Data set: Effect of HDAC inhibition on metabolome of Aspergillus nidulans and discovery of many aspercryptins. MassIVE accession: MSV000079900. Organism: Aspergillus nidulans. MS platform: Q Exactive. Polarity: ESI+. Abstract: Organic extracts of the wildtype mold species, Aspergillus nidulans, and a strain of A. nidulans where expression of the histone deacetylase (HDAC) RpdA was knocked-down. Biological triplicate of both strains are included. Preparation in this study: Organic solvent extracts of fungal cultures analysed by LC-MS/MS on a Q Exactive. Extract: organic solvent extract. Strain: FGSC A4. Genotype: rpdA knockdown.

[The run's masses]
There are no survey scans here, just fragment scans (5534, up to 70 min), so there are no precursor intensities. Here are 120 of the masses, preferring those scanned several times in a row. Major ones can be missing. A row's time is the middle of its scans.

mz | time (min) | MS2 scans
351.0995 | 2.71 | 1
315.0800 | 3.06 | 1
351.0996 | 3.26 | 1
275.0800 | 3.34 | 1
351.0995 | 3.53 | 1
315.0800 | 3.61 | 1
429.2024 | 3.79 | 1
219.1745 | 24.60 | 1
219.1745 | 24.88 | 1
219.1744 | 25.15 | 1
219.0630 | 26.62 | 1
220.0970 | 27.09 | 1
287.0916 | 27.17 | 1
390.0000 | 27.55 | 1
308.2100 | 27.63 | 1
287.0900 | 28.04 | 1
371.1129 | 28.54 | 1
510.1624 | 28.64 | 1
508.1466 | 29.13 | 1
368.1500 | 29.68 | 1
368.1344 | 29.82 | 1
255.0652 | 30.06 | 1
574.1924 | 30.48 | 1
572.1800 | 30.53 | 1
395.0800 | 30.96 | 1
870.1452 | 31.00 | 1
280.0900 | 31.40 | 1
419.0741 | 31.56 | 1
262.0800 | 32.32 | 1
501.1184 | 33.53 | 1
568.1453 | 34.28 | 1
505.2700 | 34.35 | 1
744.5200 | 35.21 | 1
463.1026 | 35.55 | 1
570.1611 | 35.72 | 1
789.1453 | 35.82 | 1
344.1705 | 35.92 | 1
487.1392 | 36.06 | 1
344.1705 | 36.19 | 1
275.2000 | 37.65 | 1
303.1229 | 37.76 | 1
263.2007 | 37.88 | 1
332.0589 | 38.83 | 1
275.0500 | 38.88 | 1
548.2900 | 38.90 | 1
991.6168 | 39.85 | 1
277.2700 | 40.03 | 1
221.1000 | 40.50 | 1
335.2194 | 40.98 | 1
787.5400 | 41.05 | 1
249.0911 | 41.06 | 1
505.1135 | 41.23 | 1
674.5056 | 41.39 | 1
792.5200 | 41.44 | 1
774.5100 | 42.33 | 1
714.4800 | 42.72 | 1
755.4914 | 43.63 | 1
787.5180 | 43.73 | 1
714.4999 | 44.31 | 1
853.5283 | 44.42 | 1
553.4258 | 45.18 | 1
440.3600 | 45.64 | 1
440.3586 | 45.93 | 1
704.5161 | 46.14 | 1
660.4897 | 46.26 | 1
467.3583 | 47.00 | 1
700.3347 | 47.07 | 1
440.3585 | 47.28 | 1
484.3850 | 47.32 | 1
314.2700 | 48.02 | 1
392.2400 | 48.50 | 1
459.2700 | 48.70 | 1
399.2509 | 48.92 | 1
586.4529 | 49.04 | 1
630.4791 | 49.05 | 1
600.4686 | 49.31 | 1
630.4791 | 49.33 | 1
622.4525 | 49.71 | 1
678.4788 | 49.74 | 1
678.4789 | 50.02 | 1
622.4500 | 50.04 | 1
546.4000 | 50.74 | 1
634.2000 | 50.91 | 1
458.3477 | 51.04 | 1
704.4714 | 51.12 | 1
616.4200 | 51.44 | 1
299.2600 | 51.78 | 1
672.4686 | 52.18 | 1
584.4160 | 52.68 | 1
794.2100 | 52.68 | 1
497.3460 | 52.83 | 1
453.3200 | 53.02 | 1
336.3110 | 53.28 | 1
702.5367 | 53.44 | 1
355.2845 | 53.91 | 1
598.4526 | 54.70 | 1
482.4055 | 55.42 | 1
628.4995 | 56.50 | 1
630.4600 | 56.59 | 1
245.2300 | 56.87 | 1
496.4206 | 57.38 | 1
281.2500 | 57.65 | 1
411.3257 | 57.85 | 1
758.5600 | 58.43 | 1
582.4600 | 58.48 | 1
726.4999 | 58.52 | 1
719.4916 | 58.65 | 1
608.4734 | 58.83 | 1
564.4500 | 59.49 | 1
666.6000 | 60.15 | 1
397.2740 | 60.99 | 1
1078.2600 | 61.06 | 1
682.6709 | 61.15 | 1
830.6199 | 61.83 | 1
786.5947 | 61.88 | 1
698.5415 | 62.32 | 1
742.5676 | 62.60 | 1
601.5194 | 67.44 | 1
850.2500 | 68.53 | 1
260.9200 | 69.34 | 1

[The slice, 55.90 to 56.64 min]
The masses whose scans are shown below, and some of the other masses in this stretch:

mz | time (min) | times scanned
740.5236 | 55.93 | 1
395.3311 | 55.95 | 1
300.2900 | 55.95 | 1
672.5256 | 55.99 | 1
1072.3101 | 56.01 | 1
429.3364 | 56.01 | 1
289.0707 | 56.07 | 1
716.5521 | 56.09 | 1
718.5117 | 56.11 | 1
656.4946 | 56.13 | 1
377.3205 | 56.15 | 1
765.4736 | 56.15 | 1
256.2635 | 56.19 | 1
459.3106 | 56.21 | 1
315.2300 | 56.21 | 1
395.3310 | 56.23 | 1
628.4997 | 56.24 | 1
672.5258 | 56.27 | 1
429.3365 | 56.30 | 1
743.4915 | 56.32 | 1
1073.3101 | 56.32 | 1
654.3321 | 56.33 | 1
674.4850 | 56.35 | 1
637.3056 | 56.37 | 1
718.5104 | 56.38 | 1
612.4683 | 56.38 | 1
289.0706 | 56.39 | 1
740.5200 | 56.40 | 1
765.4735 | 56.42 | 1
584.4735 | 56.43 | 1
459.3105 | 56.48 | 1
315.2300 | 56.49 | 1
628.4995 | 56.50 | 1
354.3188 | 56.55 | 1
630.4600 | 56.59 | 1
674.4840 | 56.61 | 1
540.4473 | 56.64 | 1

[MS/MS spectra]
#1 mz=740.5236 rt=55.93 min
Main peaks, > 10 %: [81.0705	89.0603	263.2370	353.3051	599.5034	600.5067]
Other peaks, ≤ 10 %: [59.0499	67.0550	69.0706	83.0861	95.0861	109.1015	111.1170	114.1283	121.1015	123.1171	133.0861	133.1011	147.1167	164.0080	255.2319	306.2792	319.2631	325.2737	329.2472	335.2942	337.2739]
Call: [M+H]+ of PE 36:4, C41H74NO8P (rule-based lipid annotation). Only the total of carbons and double bonds is known.
Peak assignments: m/z 59.0499 C3H7O+; m/z 67.0550 C5H7+; m/z 81.0705 C6H9+; m/z 95.0861 C7H11+; m/z 109.1015 C8H13+; m/z 111.1170 C8H15+; m/z 114.1283 C7H16N+; m/z 121.1015 C9H13+; m/z 123.1171 C9H15+; m/z 133.1011 C10H13+; m/z 255.2319 C16H31O2+; m/z 263.2370 C18H31O+; m/z 306.2792 C20H36NO+; m/z 325.2737 C20H37O3+; m/z 329.2472 C22H33O2+; m/z 337.2739 C21H37O3+; m/z 353.3051 C22H41O3+; m/z 599.5034 C39H67O4+

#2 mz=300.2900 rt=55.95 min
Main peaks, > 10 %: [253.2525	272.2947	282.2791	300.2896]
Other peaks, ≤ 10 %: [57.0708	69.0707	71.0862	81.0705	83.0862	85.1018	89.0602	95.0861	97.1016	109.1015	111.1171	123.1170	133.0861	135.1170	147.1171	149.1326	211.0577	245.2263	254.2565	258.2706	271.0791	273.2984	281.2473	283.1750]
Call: C18H38NO2+; most likely C18H37NO2 as [M+H]+. No structure assigned.
Peak assignments: m/z 69.0707 C5H9+; m/z 71.0862 C5H11+; m/z 81.0705 C6H9+; m/z 83.0862 C6H11+; m/z 85.1018 C6H13+; m/z 95.0861 C7H11+; m/z 97.1016 C7H13+; m/z 109.1015 C8H13+; m/z 111.1171 C8H15+; m/z 123.1170 C9H15+; m/z 253.2525 C17H33O+ (loss of CH5NO); m/z 272.2947 C17H38NO+ (loss of CO); m/z 282.2791 C18H36NO+ (loss of H2O); m/z 300.2896 precursor

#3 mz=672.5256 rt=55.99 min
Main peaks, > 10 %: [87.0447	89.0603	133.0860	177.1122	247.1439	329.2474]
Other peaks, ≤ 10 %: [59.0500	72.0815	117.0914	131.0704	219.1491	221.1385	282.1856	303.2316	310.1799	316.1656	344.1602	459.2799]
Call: C34H74NO11+; most likely C34H70O11 as [M+NH4]+. No structure assigned.
Chance of each structure for C34H70O11 [M+NH4]+: 0.28 CCCCCCCCCCCCCCOCCOCCOCCOCCOCCOCCOCCOCCOCCOCCO; 0.05 CCCCCCCCCCCCC(C)OCCOCCOCCOCCOCCOCCOCCOCCOCCOCCO (in silico); 0.67 not listed
Peak assignments: m/z 59.0500 C3H7O+; m/z 87.0447 C4H7O2+; m/z 89.0603 C4H9O2+; m/z 133.0860 C6H13O3+; m/z 177.1122 C8H17O4+; m/z 221.1385 C10H21O5+; m/z 282.1856 C19H24NO+; m/z 329.2474 C22H33O2+; m/z 459.2799 C20H43O11+

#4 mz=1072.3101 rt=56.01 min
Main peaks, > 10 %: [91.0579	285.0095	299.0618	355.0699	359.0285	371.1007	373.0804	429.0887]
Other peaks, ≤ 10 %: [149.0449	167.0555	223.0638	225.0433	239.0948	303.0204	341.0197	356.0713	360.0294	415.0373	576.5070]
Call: Likely siloxane background ion.

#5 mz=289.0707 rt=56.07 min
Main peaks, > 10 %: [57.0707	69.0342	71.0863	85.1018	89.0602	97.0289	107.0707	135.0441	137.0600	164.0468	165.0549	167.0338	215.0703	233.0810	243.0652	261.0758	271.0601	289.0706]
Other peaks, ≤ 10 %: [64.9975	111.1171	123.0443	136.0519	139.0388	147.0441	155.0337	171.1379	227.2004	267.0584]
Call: C15H13O6+; most likely C15H12O6 as [M+H]+. No structure assigned.
Peak assignments: m/z 69.0342 C4H5O+; m/z 97.0289 C5H5O2+; m/z 123.0443 C7H7O2+; m/z 135.0441 C8H7O2+; m/z 137.0600 C8H9O2+; m/z 139.0388 C7H7O3+; m/z 147.0441 C9H7O2+; m/z 155.0337 C7H7O4+; m/z 164.0468 C9H8O3+•; m/z 165.0549 C9H9O3+; m/z 167.0338 C8H7O4+; m/z 215.0703 C13H11O3+ (loss of C2H2O3); m/z 233.0810 C13H13O4+ (loss of C2O2); m/z 243.0652 C14H11O4+ (loss of CH2O2); m/z 261.0758 C14H13O5+ (loss of CO); m/z 271.0601 C15H11O5+ (loss of H2O); m/z 289.0706 precursor

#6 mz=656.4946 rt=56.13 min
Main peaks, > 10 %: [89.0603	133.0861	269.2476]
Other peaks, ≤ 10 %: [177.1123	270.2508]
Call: C33H70NO11+; most likely C33H66O11 as [M+NH4]+. No structure assigned.
Chance of each structure for C33H66O11 [M+NH4]+: 0.16 CCCCCCCCCCCCCCC(=O)OCCOCCOCCOCCOCCOCCOCCOCCOCCO (in silico); 0.03 CC(C)CCCCCCCCCCCC(=O)OCCOCCOCCOCCOCCOCCOCCOCCOCCO (in silico); 0.81 not listed
Peak assignments: m/z 89.0603 C4H9O2+; m/z 133.0861 C6H13O3+; m/z 177.1123 C8H17O4+; m/z 269.2476 C17H33O2+

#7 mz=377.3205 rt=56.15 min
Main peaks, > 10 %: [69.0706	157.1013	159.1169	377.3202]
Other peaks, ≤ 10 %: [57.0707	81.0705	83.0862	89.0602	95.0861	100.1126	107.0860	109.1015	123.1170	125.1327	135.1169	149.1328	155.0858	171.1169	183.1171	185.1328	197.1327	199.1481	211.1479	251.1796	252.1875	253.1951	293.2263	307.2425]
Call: The ion is C28H41+.
Chance of each structure for C28H44O2 [M+H-2H2O]+: 0.06 CC1=C(C=CC2=CCCC3(C)C2CCC3C(C)C=CC(C)C(C)C)CC(O)CC1O; 0.05 CC(C)C(C)C=CC(C)C1CCC2C3=C(CCC21C)C1(C)CCC(O)CC1(O)C=C3 (in silico); 0.89 not listed
Peak assignments: m/z 57.0707 C4H9+; m/z 69.0706 C5H9+; m/z 81.0705 C6H9+; m/z 83.0862 C6H11+; m/z 95.0861 C7H11+; m/z 107.0860 C8H11+; m/z 109.1015 C8H13+; m/z 123.1170 C9H15+; m/z 125.1327 C9H17+; m/z 135.1169 C10H15+; m/z 149.1328 C11H17+; m/z 155.0858 C12H11+; m/z 157.1013 C12H13+; m/z 159.1169 C12H15+; m/z 171.1169 C13H15+; m/z 183.1171 C14H15+; m/z 185.1328 C14H17+; m/z 197.1327 C15H17+; m/z 199.1481 C15H19+; m/z 211.1479 C16H19+; m/z 251.1796 C19H23+; m/z 252.1875 C19H24+•; m/z 253.1951 C19H25+; m/z 293.2263 C22H29+ (loss of C6H12); m/z 307.2425 C23H31+ (loss of C5H10); m/z 377.3202 precursor

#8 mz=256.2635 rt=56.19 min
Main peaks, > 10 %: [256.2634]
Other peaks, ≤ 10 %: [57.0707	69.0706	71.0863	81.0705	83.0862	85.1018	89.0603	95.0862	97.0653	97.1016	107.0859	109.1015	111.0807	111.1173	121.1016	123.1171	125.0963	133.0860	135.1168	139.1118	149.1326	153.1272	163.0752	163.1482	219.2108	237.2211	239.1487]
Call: C16H34NO+; most likely C16H33NO as [M+H]+. No structure assigned.
Chance of each structure for C16H33NO [M+H]+: 0.22 Palmitamide, CCCCCCCCCCCCCCCC(N)=O; 0.78 not listed
Peak assignments: m/z 57.0707 C4H9+; m/z 69.0706 C5H9+; m/z 71.0863 C5H11+; m/z 81.0705 C6H9+; m/z 83.0862 C6H11+; m/z 85.1018 C6H13+; m/z 95.0862 C7H11+; m/z 97.0653 C6H9O+; m/z 97.1016 C7H13+; m/z 107.0859 C8H11+; m/z 109.1015 C8H13+; m/z 111.0807 C7H11O+; m/z 111.1173 C8H15+; m/z 121.1016 C9H13+; m/z 123.1171 C9H15+; m/z 125.0963 C8H13O+; m/z 135.1168 C10H15+; m/z 139.1118 C9H15O+; m/z 256.2634 precursor

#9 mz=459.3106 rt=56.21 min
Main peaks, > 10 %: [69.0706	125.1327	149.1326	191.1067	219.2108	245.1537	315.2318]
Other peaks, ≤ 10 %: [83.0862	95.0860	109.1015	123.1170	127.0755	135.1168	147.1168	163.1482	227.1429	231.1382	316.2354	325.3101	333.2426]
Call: The ion is C28H43O5+.
Peak assignments: m/z 69.0706 C5H9+; m/z 83.0862 C6H11+; m/z 95.0860 C7H11+; m/z 125.1327 C9H17+; m/z 127.0755 C7H11O2+; m/z 149.1326 C11H17+; m/z 163.1482 C12H19+; m/z 191.1067 C12H15O2+; m/z 219.2108 C16H27+; m/z 231.1382 C15H19O2+; m/z 245.1537 C16H21O2+; m/z 315.2318 C21H31O2+; m/z 333.2426 C21H33O3+

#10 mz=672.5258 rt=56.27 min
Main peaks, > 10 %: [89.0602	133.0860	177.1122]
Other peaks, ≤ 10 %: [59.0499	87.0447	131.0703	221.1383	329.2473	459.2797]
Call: C34H74NO11+; most likely C34H70O11 as [M+NH4]+. No structure assigned.
Chance of each structure for C34H70O11 [M+NH4]+: 0.28 CCCCCCCCCCCCCCOCCOCCOCCOCCOCCOCCOCCOCCOCCOCCO; 0.05 CCCCCCCCCCCCC(C)OCCOCCOCCOCCOCCOCCOCCOCCOCCOCCO (in silico); 0.67 not listed
Peak assignments: m/z 87.0447 C4H7O2+; m/z 89.0602 C4H9O2+; m/z 133.0860 C6H13O3+; m/z 177.1122 C8H17O4+; m/z 221.1383 C10H21O5+; m/z 329.2473 C22H33O2+; m/z 459.2797 C20H43O11+

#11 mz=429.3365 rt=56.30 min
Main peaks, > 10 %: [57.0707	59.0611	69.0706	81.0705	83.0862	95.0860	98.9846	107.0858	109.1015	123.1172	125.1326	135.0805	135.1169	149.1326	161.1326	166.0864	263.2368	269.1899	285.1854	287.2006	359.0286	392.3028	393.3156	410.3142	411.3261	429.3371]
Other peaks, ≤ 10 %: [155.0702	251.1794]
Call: The ion is C28H45O3+.
Peak assignments: m/z 57.0707 C4H9+; m/z 69.0706 C5H9+; m/z 81.0705 C6H9+; m/z 83.0862 C6H11+; m/z 95.0860 C7H11+; m/z 107.0858 C8H11+; m/z 109.1015 C8H13+; m/z 123.1172 C9H15+; m/z 125.1326 C9H17+; m/z 135.0805 C9H11O+; m/z 135.1169 C10H15+; m/z 149.1326 C11H17+; m/z 155.0702 C8H11O3+; m/z 161.1326 C12H17+; m/z 263.2368 C18H31O+; m/z 269.1899 C19H25O+; m/z 285.1854 C19H25O2+; m/z 287.2006 C19H27O2+; m/z 393.3156 C28H41O+ (loss of 2 H2O); m/z 411.3261 C28H43O2+ (loss of H2O); m/z 429.3371 precursor

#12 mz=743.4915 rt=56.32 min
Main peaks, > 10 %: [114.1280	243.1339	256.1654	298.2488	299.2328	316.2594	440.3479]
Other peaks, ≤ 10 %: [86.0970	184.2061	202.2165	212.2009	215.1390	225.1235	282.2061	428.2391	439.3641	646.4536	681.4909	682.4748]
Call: Tentative composition C36H67N6O10+.
Peak assignments: m/z 86.0970 C5H12N+; m/z 114.1280 C7H16N+; m/z 184.2061 C12H26N+; m/z 202.2165 C12H28NO+; m/z 212.2009 C13H26NO+; m/z 215.1390 C10H19N2O3+; m/z 243.1339 C11H19N2O4+; m/z 256.1654 C12H22N3O3+; m/z 439.3641 C24H47N4O3+; m/z 682.4748 C35H64N5O8+ (loss of CH3NO2)

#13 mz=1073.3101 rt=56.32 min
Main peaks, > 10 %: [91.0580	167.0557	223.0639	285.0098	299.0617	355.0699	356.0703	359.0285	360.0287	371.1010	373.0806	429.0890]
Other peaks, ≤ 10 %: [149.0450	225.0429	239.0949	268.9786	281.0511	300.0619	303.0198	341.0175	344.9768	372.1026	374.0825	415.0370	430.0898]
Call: Likely siloxane background ion.

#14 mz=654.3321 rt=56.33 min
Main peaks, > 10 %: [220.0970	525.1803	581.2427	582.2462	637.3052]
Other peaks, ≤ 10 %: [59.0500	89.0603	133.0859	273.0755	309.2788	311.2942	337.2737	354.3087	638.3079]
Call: Tentative composition C33H54NO8P2+.
Chance of each structure for C33H50O8P2 [M+NH4]+: 0.33 CC(C)(C)c1ccc(OP2(=O)OCC3(CO2)COP(=O)(Oc2ccc(C(C)(C)C)cc2C(C)(C)C)OC3)c(C(C)(C)C)c1; 0.67 not listed
Peak assignments: m/z 220.0970 C12H14NO3+; m/z 525.1803 C25H35O8P2+; m/z 581.2427 C29H43O8P2+ (loss of C4H11N); m/z 637.3052 C33H51O8P2+ (loss of NH3)

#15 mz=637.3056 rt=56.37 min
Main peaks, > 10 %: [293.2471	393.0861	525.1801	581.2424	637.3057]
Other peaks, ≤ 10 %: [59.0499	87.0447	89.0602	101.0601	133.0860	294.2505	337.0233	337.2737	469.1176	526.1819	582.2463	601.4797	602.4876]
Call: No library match. No formula scored well. Fragments with one fitting formula: 89.0602 C4H9O2+, 59.0499 C3H7O+.

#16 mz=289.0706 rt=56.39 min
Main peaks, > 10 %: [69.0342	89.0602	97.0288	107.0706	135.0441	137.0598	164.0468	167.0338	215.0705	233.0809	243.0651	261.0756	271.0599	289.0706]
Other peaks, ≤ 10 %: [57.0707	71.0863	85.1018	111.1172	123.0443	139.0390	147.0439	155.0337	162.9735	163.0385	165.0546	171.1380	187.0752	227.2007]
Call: C15H13O6+; most likely C15H12O6 as [M+H]+. No structure assigned.
Peak assignments: m/z 69.0342 C4H5O+; m/z 97.0288 C5H5O2+; m/z 123.0443 C7H7O2+; m/z 135.0441 C8H7O2+; m/z 137.0598 C8H9O2+; m/z 139.0390 C7H7O3+; m/z 147.0439 C9H7O2+; m/z 155.0337 C7H7O4+; m/z 163.0385 C9H7O3+; m/z 164.0468 C9H8O3+•; m/z 165.0546 C9H9O3+; m/z 167.0338 C8H7O4+; m/z 187.0752 C12H11O2+; m/z 215.0705 C13H11O3+ (loss of C2H2O3); m/z 233.0809 C13H13O4+ (loss of C2O2); m/z 243.0651 C14H11O4+ (loss of CH2O2); m/z 261.0756 C14H13O5+ (loss of CO); m/z 271.0599 C15H11O5+ (loss of H2O); m/z 289.0706 precursor

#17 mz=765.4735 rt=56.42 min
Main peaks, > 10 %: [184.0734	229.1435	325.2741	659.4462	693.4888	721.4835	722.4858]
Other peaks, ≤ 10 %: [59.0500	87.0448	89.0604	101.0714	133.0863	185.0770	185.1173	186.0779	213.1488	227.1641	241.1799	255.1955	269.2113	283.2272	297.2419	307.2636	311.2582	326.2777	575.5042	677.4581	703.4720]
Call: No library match. No formula scored well. Mass differences fit CO2 to 721.4835. Fragments with one fitting formula: 133.0863 C6H13O3+, 89.0604 C4H9O2+, 59.0500 C3H7O+.

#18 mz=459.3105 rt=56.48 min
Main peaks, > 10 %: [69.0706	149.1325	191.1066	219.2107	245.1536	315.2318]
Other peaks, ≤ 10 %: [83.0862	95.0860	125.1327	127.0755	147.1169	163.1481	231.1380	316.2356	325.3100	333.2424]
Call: The ion is C28H43O5+. Class: Prenol lipids.
Peak assignments: m/z 69.0706 C5H9+; m/z 83.0862 C6H11+; m/z 95.0860 C7H11+; m/z 125.1327 C9H17+; m/z 127.0755 C7H11O2+; m/z 149.1325 C11H17+; m/z 191.1066 C12H15O2+; m/z 219.2107 C16H27+; m/z 231.1380 C15H19O2+; m/z 245.1536 C16H21O2+; m/z 315.2318 C21H31O2+; m/z 333.2424 C21H33O3+

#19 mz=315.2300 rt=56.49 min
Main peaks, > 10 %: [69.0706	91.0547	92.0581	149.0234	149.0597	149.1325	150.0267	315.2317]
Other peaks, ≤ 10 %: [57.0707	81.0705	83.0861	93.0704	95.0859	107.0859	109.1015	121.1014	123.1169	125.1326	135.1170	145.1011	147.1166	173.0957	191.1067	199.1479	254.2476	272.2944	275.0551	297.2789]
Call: The ion is C21H31O2+.
Peak assignments: m/z 57.0707 C4H9+; m/z 69.0706 C5H9+; m/z 81.0705 C6H9+; m/z 83.0861 C6H11+; m/z 91.0547 C7H7+; m/z 93.0704 C7H9+; m/z 95.0859 C7H11+; m/z 107.0859 C8H11+; m/z 109.1015 C8H13+; m/z 121.1014 C9H13+; m/z 125.1326 C9H17+; m/z 135.1170 C10H15+; m/z 145.1011 C11H13+; m/z 149.0597 C9H9O2+; m/z 149.1325 C11H17+; m/z 173.0957 C12H13O+; m/z 191.1067 C12H15O2+; m/z 315.2317 precursor

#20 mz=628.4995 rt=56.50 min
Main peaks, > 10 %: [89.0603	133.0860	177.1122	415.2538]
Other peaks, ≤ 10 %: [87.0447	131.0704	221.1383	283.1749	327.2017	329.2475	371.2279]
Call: C32H70NO10+; most likely C32H66O10 as [M+NH4]+. No structure assigned.
Peak assignments: m/z 87.0447 C4H7O2+; m/z 89.0603 C4H9O2+; m/z 133.0860 C6H13O3+; m/z 177.1122 C8H17O4+; m/z 221.1383 C10H21O5+; m/z 329.2475 C22H33O2+; m/z 371.2279 C16H35O9+; m/z 415.2538 C18H39O10+

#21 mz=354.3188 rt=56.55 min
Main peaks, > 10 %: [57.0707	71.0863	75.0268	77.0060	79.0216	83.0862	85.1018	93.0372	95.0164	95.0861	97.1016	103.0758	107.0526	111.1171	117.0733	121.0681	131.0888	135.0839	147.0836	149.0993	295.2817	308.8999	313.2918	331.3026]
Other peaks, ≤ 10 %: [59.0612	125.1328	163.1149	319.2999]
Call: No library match. No formula scored well. Fragments with one fitting formula: 125.1328 C9H17+, 111.1171 C8H15+, 103.0758 C5H11O2+, 97.1016 C7H13+, 95.0861 C7H11+, 85.1018 C6H13+, 83.0862 C6H11+, 71.0863 C5H11+, 59.0612 C2H7N2+, 57.0707 C4H9+.

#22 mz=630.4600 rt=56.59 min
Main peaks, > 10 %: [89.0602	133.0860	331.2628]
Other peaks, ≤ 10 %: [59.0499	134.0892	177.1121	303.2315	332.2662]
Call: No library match. No formula scored well. Fragments with one fitting formula: 89.0602 C4H9O2+, 59.0499 C3H7O+.

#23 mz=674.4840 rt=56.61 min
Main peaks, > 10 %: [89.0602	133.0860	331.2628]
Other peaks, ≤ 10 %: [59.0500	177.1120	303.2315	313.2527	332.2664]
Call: Tentative composition C36H68NO10+. The call may need more than this one scan.
Peak assignments: m/z 59.0500 C3H7O+; m/z 313.2527 C22H33O+; m/z 331.2628 C22H35O2+

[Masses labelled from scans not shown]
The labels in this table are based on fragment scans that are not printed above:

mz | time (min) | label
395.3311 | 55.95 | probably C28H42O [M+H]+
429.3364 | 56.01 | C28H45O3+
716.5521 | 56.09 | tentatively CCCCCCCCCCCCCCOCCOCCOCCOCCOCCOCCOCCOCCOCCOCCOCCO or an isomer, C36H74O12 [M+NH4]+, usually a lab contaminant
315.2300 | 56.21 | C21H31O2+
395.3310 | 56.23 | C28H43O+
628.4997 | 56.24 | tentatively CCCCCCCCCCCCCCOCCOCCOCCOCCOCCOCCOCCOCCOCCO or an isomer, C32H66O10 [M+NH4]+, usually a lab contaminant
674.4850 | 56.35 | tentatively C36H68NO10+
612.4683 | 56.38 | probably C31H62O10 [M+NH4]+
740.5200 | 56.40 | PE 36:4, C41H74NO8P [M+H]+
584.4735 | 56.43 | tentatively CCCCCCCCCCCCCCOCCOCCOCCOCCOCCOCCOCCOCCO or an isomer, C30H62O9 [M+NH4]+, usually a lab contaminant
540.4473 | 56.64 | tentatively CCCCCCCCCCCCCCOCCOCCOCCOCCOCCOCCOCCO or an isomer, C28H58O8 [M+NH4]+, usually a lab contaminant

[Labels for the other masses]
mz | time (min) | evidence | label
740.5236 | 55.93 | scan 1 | PE 36:4, C41H74NO8P [M+H]+
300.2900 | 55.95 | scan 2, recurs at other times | probably C18H37NO2 [M+H]+ (perhaps background, or a peak's tail)
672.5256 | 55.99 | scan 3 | probably C34H70O11 [M+NH4]+, in a PEG-type series, so probably a contaminant
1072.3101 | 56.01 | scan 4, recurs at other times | probably a siloxane background ion (perhaps background, or a peak's tail)
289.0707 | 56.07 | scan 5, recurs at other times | probably C15H12O6 [M+H]+ (perhaps background, or a peak's tail)
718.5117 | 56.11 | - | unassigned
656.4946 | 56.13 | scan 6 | probably C33H66O11 [M+NH4]+
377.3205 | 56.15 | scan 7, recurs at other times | C28H41+ (perhaps background, or a peak's tail)
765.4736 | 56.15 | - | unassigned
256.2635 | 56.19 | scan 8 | probably C16H33NO [M+H]+
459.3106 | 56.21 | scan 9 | C28H43O5+
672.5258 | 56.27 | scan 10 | probably C34H70O11 [M+NH4]+, in a PEG-type series, so probably a contaminant
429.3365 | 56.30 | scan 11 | C28H45O3+
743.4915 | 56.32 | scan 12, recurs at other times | tentatively C36H67N6O10+ (perhaps background, or a peak's tail)
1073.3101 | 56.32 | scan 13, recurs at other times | probably a siloxane background ion (perhaps background, or a peak's tail)
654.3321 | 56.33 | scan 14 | tentatively C33H54NO8P2+
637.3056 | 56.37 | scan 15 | unassigned
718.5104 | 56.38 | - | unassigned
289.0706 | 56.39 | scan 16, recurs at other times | probably C15H12O6 [M+H]+ (perhaps background, or a peak's tail)
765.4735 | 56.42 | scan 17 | unassigned
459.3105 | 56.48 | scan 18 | C28H43O5+
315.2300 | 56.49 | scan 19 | C21H31O2+
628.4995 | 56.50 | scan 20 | probably C32H66O10 [M+NH4]+, in a PEG-type series, so probably a contaminant
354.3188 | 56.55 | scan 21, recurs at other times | unassigned (perhaps background, or a peak's tail)
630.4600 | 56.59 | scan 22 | unassigned
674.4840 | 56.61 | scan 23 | tentatively C36H68NO10+